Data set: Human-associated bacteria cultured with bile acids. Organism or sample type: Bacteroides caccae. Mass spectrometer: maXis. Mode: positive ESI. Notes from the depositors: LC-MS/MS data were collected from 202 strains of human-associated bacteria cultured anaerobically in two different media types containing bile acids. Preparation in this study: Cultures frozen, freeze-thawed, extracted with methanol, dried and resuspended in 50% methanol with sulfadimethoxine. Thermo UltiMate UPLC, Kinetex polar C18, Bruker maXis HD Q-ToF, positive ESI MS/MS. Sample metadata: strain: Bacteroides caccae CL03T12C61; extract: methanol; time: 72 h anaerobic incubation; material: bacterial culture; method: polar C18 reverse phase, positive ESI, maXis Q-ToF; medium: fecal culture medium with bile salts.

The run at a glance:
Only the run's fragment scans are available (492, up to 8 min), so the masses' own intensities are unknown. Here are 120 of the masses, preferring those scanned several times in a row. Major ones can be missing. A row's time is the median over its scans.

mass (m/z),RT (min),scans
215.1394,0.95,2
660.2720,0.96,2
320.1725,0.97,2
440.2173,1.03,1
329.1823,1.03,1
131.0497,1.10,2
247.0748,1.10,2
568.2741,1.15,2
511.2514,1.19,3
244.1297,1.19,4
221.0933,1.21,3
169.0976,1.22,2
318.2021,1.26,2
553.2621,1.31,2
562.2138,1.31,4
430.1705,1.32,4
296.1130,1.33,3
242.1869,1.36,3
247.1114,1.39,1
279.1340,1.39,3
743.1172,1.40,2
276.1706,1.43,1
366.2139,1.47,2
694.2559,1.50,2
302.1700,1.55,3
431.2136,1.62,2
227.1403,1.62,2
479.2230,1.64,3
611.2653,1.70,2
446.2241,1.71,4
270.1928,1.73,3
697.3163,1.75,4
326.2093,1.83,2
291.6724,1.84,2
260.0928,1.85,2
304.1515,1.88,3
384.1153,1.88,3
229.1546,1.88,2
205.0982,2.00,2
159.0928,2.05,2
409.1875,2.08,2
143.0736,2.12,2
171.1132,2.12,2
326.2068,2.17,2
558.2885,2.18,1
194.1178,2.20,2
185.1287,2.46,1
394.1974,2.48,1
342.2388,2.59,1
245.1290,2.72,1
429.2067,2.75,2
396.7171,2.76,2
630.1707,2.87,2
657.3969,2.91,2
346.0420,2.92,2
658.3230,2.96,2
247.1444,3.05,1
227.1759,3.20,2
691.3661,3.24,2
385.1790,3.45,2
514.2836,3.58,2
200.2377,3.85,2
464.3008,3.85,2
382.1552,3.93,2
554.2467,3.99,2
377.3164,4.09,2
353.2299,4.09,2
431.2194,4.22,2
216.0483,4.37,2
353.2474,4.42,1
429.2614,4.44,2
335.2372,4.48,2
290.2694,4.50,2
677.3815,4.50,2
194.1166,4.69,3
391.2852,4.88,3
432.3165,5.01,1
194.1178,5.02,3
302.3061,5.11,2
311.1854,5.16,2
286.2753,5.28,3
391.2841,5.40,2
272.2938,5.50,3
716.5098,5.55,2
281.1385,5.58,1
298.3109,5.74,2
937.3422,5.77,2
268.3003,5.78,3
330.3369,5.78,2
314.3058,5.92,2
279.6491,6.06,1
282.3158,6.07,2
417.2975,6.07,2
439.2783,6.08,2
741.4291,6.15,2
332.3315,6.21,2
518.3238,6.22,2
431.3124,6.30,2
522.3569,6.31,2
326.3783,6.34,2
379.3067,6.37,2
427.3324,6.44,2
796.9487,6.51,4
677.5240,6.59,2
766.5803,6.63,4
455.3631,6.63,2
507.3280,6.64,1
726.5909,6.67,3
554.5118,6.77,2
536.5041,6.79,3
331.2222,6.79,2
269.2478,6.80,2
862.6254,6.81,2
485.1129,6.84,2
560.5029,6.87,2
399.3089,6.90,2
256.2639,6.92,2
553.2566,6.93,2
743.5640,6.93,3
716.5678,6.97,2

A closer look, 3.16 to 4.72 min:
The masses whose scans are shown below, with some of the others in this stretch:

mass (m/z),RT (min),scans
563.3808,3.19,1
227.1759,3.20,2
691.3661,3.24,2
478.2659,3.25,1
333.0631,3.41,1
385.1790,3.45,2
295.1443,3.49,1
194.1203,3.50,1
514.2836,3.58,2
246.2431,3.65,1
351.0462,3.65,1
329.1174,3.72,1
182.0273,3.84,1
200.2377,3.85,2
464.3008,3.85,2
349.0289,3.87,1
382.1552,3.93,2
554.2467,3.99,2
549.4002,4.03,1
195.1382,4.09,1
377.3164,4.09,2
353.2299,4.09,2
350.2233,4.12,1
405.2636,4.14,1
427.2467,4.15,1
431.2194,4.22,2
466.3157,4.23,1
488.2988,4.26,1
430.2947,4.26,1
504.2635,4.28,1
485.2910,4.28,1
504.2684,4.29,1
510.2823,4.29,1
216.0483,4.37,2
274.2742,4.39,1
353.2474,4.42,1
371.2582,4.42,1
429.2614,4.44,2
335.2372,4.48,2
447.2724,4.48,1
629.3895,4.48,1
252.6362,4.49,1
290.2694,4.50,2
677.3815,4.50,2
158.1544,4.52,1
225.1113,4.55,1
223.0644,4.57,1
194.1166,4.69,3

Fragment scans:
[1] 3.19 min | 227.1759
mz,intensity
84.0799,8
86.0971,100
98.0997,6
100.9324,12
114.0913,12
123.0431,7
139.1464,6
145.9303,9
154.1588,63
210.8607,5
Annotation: Assigned ions: 154.1588 C10H20N+, 114.0913 C6H12NO+, 86.0971 C5H12N+. Composition C12H23N2O2+; not identified further. Estimated probability 0.94. Likely class: Carboxylic acids and derivatives.

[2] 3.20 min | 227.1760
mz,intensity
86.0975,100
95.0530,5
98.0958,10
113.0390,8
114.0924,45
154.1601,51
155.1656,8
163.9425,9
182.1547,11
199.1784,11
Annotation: Assigned product ions: 182.1547 C11H20NO+, 154.1601 C10H20N+, 114.0924 C6H12NO+, 86.0975 C5H12N+. Likely formula C12H22N2O2 ([M+H]+, ion C12H23N2O2+). Estimated probability 0.94. Likely class: Carboxylic acids and derivatives.
Possible structures for C12H22N2O2 [M+H]+ (probability):
Cyclo(L-leucyl-leucyl), CC(C)CC1NC(=O)C(CC(C)C)NC1=O, p=0.51
Cyclo-(Leu-Ile), CCC(C)C1N=C(O)C(CC(C)C)N=C1O, p=0.04
none of these, p=0.45

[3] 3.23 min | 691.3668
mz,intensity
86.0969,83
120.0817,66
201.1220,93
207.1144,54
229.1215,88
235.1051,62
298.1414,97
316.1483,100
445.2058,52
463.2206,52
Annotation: Likely formula C33H50N6O10 ([M+H]+, ion C33H51N6O10+). Estimated probability 0.90. Likely class: Polypeptides. A better scan would help confirm this.

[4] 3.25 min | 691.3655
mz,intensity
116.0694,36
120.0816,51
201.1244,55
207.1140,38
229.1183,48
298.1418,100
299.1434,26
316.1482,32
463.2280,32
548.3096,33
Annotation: Ion formula probably C33H51N6O10+. Estimated probability 0.53.
Possible structures for C33H50N6O10 [M+H]+ (probability):
CCC(C)C(NC(=O)C(CC(=O)O)NC(=O)C(N)CC(C)C)C(=O)NC(CO)C(=O)NC(Cc1ccccc1)C(=O)N1CCCC1C(=O)O (in silico), p=0.11
none of these, p=0.89

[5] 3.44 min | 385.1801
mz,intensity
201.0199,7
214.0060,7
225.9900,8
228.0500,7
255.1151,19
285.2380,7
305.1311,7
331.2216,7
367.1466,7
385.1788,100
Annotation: Formula: undetermined. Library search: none.

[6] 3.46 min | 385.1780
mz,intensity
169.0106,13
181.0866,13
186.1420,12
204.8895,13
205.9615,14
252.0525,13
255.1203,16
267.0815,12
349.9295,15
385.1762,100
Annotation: Ion formula probably C21H25N2O5+. A better scan would help confirm this. Some main peaks are unassigned, so the spectrum may be mixed.

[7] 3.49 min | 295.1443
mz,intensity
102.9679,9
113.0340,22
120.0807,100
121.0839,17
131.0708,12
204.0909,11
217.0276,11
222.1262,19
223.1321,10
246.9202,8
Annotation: Peaks explained: 120.0807 C8H10N+, 113.0340 C4H5N2O2+. Likely formula C18H18N2O2 ([M+H]+, ion C18H19N2O2+). Estimated probability 0.79.

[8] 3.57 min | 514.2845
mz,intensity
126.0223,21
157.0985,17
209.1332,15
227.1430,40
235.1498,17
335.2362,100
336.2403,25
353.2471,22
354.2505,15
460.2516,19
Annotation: Mass differences fit 3 H2O to 460.2516. Tentatively 7-oxo-taurodeoxycholate, CC(CCC(=O)NCCS(=O)(=O)O)C1CCC2C3C(=O)CC4CC(O)CCC4(C)C3CC(O)C12C or a related isomer (C26H43NO7S, [M+H]+). Estimated probability 0.50. Likely class: Steroids and steroid derivatives.
Possible structures for C26H43NO7S [M+H]+ (probability):
7-oxo-taurodeoxycholate, CC(CCC(=O)NCCS(=O)(=O)O)C1CCC2C3C(=O)CC4CC(O)CCC4(C)C3CC(O)C12C, p=0.24
CC(CCC(=O)NCCS(=O)(=O)O)C1CCC23C4C(CC(O)C12C)C1(C)CCC(O)CC1CC43O, p=0.07
CC(CCC(=O)NCCS(=O)(=O)O)C1CCC2C3C(=O)C(O)C4CC(O)CCC4(C)C3CCC12C (in silico), p=0.03
none of these, p=0.66

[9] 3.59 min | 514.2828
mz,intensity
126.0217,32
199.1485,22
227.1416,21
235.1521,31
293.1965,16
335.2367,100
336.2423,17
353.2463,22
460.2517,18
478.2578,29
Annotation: Mass differences fit 3 H2O to 460.2517. Likely formula C26H43NO7S ([M+H]+, ion C26H44NO7S+). Estimated probability 0.78. Likely class: Steroids and steroid derivatives.
Possible structures for C26H43NO7S [M+H]+ (probability):
7-oxo-taurodeoxycholate, CC(CCC(=O)NCCS(=O)(=O)O)C1CCC2C3C(=O)CC4CC(O)CCC4(C)C3CC(O)C12C, p=0.15
CC(CCC(=O)NCCS(=O)(=O)O)C1CCC2C3C(O)CC4CC(=O)CCC4(C)C3CC(O)C12C, p=0.05
CC(CCC(=O)NCCS(=O)(=O)O)C1CCC23C4C(CC(O)C12C)C1(C)CCC(O)CC1CC43O, p=0.03
none of these, p=0.77

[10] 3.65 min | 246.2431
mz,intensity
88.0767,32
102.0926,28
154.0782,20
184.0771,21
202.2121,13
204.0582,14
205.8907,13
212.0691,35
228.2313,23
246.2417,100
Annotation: Fragments with one fitting formula: 88.0767 C4H10NO+. Formula: undetermined. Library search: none.

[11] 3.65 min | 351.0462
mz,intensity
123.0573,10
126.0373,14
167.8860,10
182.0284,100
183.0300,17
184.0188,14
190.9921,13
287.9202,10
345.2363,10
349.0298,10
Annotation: Ion formula probably C15H15N2O4S2+. A better scan would help confirm this. Estimated probability 0.61.

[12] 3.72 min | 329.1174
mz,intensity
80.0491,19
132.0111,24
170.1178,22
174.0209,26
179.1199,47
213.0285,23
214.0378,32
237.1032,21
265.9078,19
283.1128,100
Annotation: Mass differences fit CH2O2 to 283.1128. Fragments with one fitting formula: 80.0491 C5H6N+. Formula: undetermined. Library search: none.

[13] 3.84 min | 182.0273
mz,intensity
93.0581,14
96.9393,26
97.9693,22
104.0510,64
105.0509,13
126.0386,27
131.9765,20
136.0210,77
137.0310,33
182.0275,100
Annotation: Mass differences fit CH2O2 to 136.0210. Ion formula probably C8H8NO2S+. A better scan would help confirm this.

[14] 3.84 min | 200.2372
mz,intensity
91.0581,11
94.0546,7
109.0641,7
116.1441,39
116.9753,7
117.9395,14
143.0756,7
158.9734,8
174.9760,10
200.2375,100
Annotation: Ion formula probably C13H30N+.

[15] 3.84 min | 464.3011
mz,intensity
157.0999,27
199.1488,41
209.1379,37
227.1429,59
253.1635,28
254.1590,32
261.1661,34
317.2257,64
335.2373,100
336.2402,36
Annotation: Fragments: 335.2373 C24H31O+, 317.2257 C24H29+, 227.1429 C16H19O+, 199.1488 C15H19+. Composition C26H42NO6+; not identified further. Estimated probability 0.94. Likely class: Steroids and steroid derivatives.
Possible structures for C26H41NO6 [M+H]+ (probability):
7-oxo-glycodeoxycholate, CC(CCC(=O)NCC(=O)O)C1CCC2C3C(=O)CC4CC(O)CCC4(C)C3CC(O)C12C, p=0.39
CC(CCC(=O)NCC(=O)O)C1CCC2C3C(O)CC4CC(=O)CCC4(C)C3CC(O)C12C (in silico), p=0.03
none of these, p=0.58

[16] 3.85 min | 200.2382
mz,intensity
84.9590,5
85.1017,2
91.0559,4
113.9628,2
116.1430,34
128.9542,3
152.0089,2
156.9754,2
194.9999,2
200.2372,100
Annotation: Composition C13H30N+; not identified further. A better scan would help confirm this. Estimated probability 0.94.

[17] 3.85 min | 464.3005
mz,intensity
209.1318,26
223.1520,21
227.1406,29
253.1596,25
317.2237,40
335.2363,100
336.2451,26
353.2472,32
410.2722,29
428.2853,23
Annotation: Likely formula C26H41NO6 ([M+H]+, ion C26H42NO6+). Estimated probability 0.87. Likely class: Steroids and steroid derivatives. A better scan would help confirm this.
Possible structures for C26H41NO6 [M+H]+ (probability):
7-oxo-glycodeoxycholate, CC(CCC(=O)NCC(=O)O)C1CCC2C3C(=O)CC4CC(O)CCC4(C)C3CC(O)C12C, p=0.44
none of these, p=0.56

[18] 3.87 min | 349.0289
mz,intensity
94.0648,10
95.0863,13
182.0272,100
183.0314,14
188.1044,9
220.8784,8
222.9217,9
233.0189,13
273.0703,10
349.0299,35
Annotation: Fragments with one fitting formula: 95.0863 C7H11+, 94.0648 C6H8N+. Formula: undetermined. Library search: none.

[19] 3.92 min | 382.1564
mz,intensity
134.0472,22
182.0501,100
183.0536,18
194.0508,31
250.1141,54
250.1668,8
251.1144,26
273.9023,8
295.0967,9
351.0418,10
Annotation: Mass differences fit C5H8O4 to 250.1141. Ion formula probably C16H24N5O4S+. A better scan would help confirm this. Estimated probability 0.68.
Possible structures for C16H23N5O4S [M+H]+ (probability):
CSc1nc(NCC=C(C)C)c2ncn(C3OC(CO)C(O)C3O)c2n1, p=0.29
C=C(C)CCNc1nc(SC)nc2c1ncn2C1OC(CO)C(O)C1O, p=0.04
none of these, p=0.67

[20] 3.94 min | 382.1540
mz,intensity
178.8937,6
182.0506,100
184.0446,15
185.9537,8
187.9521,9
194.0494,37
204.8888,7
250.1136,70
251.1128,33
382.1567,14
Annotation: Mass differences fit C5H8O4 to 250.1136. Likely formula C16H23N5O4S ([M+H]+, ion C16H24N5O4S+). Estimated probability 0.74. Likely class: Purine nucleosides.
Possible structures for C16H23N5O4S [M+H]+ (probability):
CSc1nc(NCC=C(C)C)c2ncn(C3OC(CO)C(O)C3O)c2n1, p=0.48
C=C(C)CCNc1nc(SC)nc2c1ncn2C1OC(CO)C(O)C1O, p=0.08
none of these, p=0.44

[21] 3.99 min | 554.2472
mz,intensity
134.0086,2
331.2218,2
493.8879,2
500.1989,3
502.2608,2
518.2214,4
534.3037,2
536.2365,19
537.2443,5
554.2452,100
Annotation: Mass differences fit H2O to 536.2365. Tentative formulas, best first: C27H35F3N3O6+ 0.11. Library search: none.

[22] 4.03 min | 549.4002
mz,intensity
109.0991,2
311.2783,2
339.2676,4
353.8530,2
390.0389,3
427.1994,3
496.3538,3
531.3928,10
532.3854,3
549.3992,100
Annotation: Mass differences fit H2O to 531.3928. Composition C30H53N4O5+; not identified further. A better scan would help confirm this.

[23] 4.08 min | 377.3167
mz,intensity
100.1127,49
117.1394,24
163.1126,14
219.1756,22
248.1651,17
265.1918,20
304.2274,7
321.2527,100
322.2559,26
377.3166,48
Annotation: Assigned product ions: 321.2527 C19H33N2O2+, 117.1394 C6H17N2+, 100.1127 C6H14N+. Likely CC(C)(C)c1cc(CCC(=O)NCCCCCCN)cc(C(C)(C)C)c1O (C23H40N2O2, [M+H]+). Estimated probability 0.78. Likely class: Benzene and substituted derivatives.
Possible structures for C23H40N2O2 [M+H]+ (probability):
CC(C)(C)c1cc(CCC(=O)NCCCCCCN)cc(C(C)(C)C)c1O, p=0.78
none of these, p=0.22

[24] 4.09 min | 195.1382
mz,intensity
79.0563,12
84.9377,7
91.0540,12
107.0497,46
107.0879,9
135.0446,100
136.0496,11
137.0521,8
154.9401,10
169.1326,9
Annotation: Assigned ions: 107.0497 C7H7O+, 91.0540 C7H7+. Ion formula probably C12H19O2+. Some main peaks are unassigned, so the spectrum may be mixed.

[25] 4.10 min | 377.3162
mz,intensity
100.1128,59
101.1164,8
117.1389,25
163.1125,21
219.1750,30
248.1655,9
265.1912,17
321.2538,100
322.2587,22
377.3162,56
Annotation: Mass differences fit C4H8 to 321.2538. Assigned product ions: 321.2538 C19H33N2O2+, 219.1750 C15H23O+, 117.1389 C6H17N2+, 100.1128 C6H14N+. Likely CC(C)(C)c1cc(CCC(=O)NCCCCCCN)cc(C(C)(C)C)c1O (C23H40N2O2, [M+H]+). Estimated probability 0.79. Likely class: Benzene and substituted derivatives.
Possible structures for C23H40N2O2 [M+H]+ (probability):
CC(C)(C)c1cc(CCC(=O)NCCCCCCN)cc(C(C)(C)C)c1O, p=0.79
none of these, p=0.21

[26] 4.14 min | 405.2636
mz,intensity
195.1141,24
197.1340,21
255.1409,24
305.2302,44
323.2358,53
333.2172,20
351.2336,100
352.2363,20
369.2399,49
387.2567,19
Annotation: Mass differences fit 3 H2O to 351.2336. Ion formula probably C24H37O5+. This ion alone may not settle the call.

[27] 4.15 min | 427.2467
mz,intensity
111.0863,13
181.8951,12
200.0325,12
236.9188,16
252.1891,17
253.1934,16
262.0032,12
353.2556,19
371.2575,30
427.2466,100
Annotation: Ion formula probably C24H36NaO5+. This ion alone may not settle the call.

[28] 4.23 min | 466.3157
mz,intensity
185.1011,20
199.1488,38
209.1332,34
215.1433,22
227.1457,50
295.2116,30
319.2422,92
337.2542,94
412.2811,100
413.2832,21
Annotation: Likely formula C26H40O6 ([M+NH4]+, ion C26H44NO6+).

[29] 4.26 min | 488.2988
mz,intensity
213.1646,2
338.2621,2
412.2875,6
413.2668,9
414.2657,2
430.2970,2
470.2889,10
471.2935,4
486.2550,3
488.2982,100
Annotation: Mass differences fit H2O to 470.2889, C2H5NO2 to 413.2668. Tentatively glycocholic acid, CC(CCC(=O)NCC(=O)O)C1CCC2C3C(O)CC4CC(O)CCC4(C)C3CC(O)C12C or a related isomer (C26H43NO6, [M+Na]+). Estimated probability 0.56. Likely class: Steroids and steroid derivatives.

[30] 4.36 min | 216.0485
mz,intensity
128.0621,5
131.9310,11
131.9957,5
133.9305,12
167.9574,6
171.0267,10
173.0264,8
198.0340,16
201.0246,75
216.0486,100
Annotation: Mass differences fit CH3NO to 171.0267. Ion formula probably C12H10NOS+. Estimated probability 0.55.

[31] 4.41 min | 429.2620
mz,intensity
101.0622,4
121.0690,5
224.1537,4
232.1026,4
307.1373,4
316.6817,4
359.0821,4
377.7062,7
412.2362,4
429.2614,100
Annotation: Ion formula probably C24H38NaO5+. A better scan would help confirm this.

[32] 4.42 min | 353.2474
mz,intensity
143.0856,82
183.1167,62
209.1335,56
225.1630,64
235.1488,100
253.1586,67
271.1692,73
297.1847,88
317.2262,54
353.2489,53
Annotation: Fragment formulas: 297.1847 C20H25O2+, 271.1692 C18H23O2+, 253.1586 C18H21O+, 235.1488 C18H19+, 225.1630 C17H21+, 143.0856 C11H11+. Composition C24H33O2+; not identified further. Estimated probability 1.00. Likely class: Steroids and steroid derivatives.

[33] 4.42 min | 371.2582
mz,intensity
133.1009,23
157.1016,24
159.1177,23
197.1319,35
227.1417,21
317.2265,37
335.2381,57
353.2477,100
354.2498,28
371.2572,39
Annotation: Assigned product ions: 353.2477 C24H33O2+, 335.2381 C24H31O+, 317.2265 C24H29+, 197.1319 C15H17+. Composition C24H35O3+; not identified further. Estimated probability 1.00. Likely class: Steroids and steroid derivatives.

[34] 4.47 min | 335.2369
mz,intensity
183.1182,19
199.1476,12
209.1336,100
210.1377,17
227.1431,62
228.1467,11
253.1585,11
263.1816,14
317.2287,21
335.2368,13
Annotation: Composition C24H31O+; not identified further. Estimated probability 0.90.

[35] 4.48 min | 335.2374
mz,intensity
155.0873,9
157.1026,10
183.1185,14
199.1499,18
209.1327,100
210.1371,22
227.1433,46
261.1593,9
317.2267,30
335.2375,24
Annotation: Mass differences fit H2O to 317.2267. Ion formula probably C24H31O+. A better scan would help confirm this. Estimated probability 0.77.

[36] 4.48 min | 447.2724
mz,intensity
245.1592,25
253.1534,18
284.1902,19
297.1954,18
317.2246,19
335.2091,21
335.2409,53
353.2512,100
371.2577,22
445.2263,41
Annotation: Ion formula probably C24H40NaO6+. This ion alone may not settle the call. Some main peaks are unassigned, so the spectrum may be mixed.

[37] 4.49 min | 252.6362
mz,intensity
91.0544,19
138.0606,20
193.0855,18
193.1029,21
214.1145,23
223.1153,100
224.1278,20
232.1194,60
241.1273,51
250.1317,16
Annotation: Formula: undetermined. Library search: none.

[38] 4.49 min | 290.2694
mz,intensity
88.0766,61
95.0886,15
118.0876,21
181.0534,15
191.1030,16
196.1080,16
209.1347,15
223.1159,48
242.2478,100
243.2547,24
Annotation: Ion formula probably C16H36NO3+.

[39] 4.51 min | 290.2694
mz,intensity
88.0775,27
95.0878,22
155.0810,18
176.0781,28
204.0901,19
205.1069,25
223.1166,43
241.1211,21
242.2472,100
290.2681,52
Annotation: Ion formula probably C16H36NO3+. Some main peaks are unassigned, so the spectrum may be mixed.

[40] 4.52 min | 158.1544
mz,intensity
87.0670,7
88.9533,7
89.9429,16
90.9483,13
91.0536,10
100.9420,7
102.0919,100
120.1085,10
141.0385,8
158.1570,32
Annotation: Mass differences fit C4H8 to 102.0919. Likely formula C9H19NO ([M+H]+, ion C9H20NO+). Estimated probability 0.74.

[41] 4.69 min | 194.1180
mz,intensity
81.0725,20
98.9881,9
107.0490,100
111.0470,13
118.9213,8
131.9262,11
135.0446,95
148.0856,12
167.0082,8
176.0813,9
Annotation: Composition C11H16NO2+; not identified further. Estimated probability 0.97.

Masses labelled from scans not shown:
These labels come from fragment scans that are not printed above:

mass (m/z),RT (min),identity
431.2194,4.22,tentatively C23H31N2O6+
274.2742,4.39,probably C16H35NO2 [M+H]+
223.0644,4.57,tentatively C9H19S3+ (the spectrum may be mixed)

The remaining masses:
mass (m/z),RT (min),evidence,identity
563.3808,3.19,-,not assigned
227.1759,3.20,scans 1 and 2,probably C12H22N2O2 [M+H]+
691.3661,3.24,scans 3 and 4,probably C33H50N6O10 [M+H]+
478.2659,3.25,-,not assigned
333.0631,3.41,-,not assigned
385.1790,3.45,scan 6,tentatively C21H25N2O5+ (the spectrum may be mixed)
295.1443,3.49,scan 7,probably C18H18N2O2 [M+H]+
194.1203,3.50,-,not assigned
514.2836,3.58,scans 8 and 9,"tentatively 7-oxo-taurodeoxycholate or an isomer, C26H43NO7S [M+H]+"
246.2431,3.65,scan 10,not assigned
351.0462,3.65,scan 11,tentatively C15H15N2O4S2+
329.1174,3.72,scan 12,not assigned
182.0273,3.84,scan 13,tentatively C8H8NO2S+
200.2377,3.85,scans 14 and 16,tentatively C13H30N+
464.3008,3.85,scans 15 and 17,probably C26H41NO6 [M+H]+
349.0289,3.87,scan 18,not assigned
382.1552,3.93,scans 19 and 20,probably C16H23N5O4S [M+H]+
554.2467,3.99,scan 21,not assigned
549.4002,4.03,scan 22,probably C30H53N4O5+
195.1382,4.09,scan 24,tentatively C12H19O2+ (the spectrum may be mixed)
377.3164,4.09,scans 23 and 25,"likely CC(C)(C)c1cc(CCC(=O)NCCCCCCN)cc(C(C)(C)C)c1O, C23H40N2O2 [M+H]+, usually a lab contaminant"
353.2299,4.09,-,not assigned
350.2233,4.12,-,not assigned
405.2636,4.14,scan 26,tentatively C24H37O5+
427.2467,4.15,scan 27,tentatively C24H36NaO5+
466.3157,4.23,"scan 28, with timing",probably [M+H]+ of the molecule that gives 488.2988 (tentatively glycocholic acid or an isomer)
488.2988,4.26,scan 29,"tentatively glycocholic acid or an isomer, C26H43NO6 [M+Na]+"
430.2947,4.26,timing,probably [M+H-2H2O]+ of the molecule that gives 488.2988 (tentatively glycocholic acid or an isomer)
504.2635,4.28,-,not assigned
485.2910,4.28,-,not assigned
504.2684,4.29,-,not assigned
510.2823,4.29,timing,probably [M+2Na-H]+ of the molecule that gives 488.2988 (tentatively glycocholic acid or an isomer)
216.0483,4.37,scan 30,tentatively C12H10NOS+
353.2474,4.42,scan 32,C24H33O2+
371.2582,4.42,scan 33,C24H35O3+
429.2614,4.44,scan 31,tentatively C24H38NaO5+
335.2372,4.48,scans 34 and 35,C24H31O+
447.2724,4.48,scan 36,tentatively C24H40NaO6+ (the spectrum may be mixed)
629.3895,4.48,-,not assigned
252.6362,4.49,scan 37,not assigned
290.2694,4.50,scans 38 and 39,tentatively C16H36NO3+
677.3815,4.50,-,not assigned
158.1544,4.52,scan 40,probably C9H19NO [M+H]+
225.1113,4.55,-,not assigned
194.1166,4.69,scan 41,C11H16NO2+

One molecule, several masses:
- At 4.26 min, 4 masses probably come from one molecule, tentatively glycocholic acid or an isomer (C26H43NO6): 488.2988 [M+Na]+, 466.3157 [M+H]+, 430.2947 [M+H-2H2O]+ and 510.2823 [M+2Na-H]+.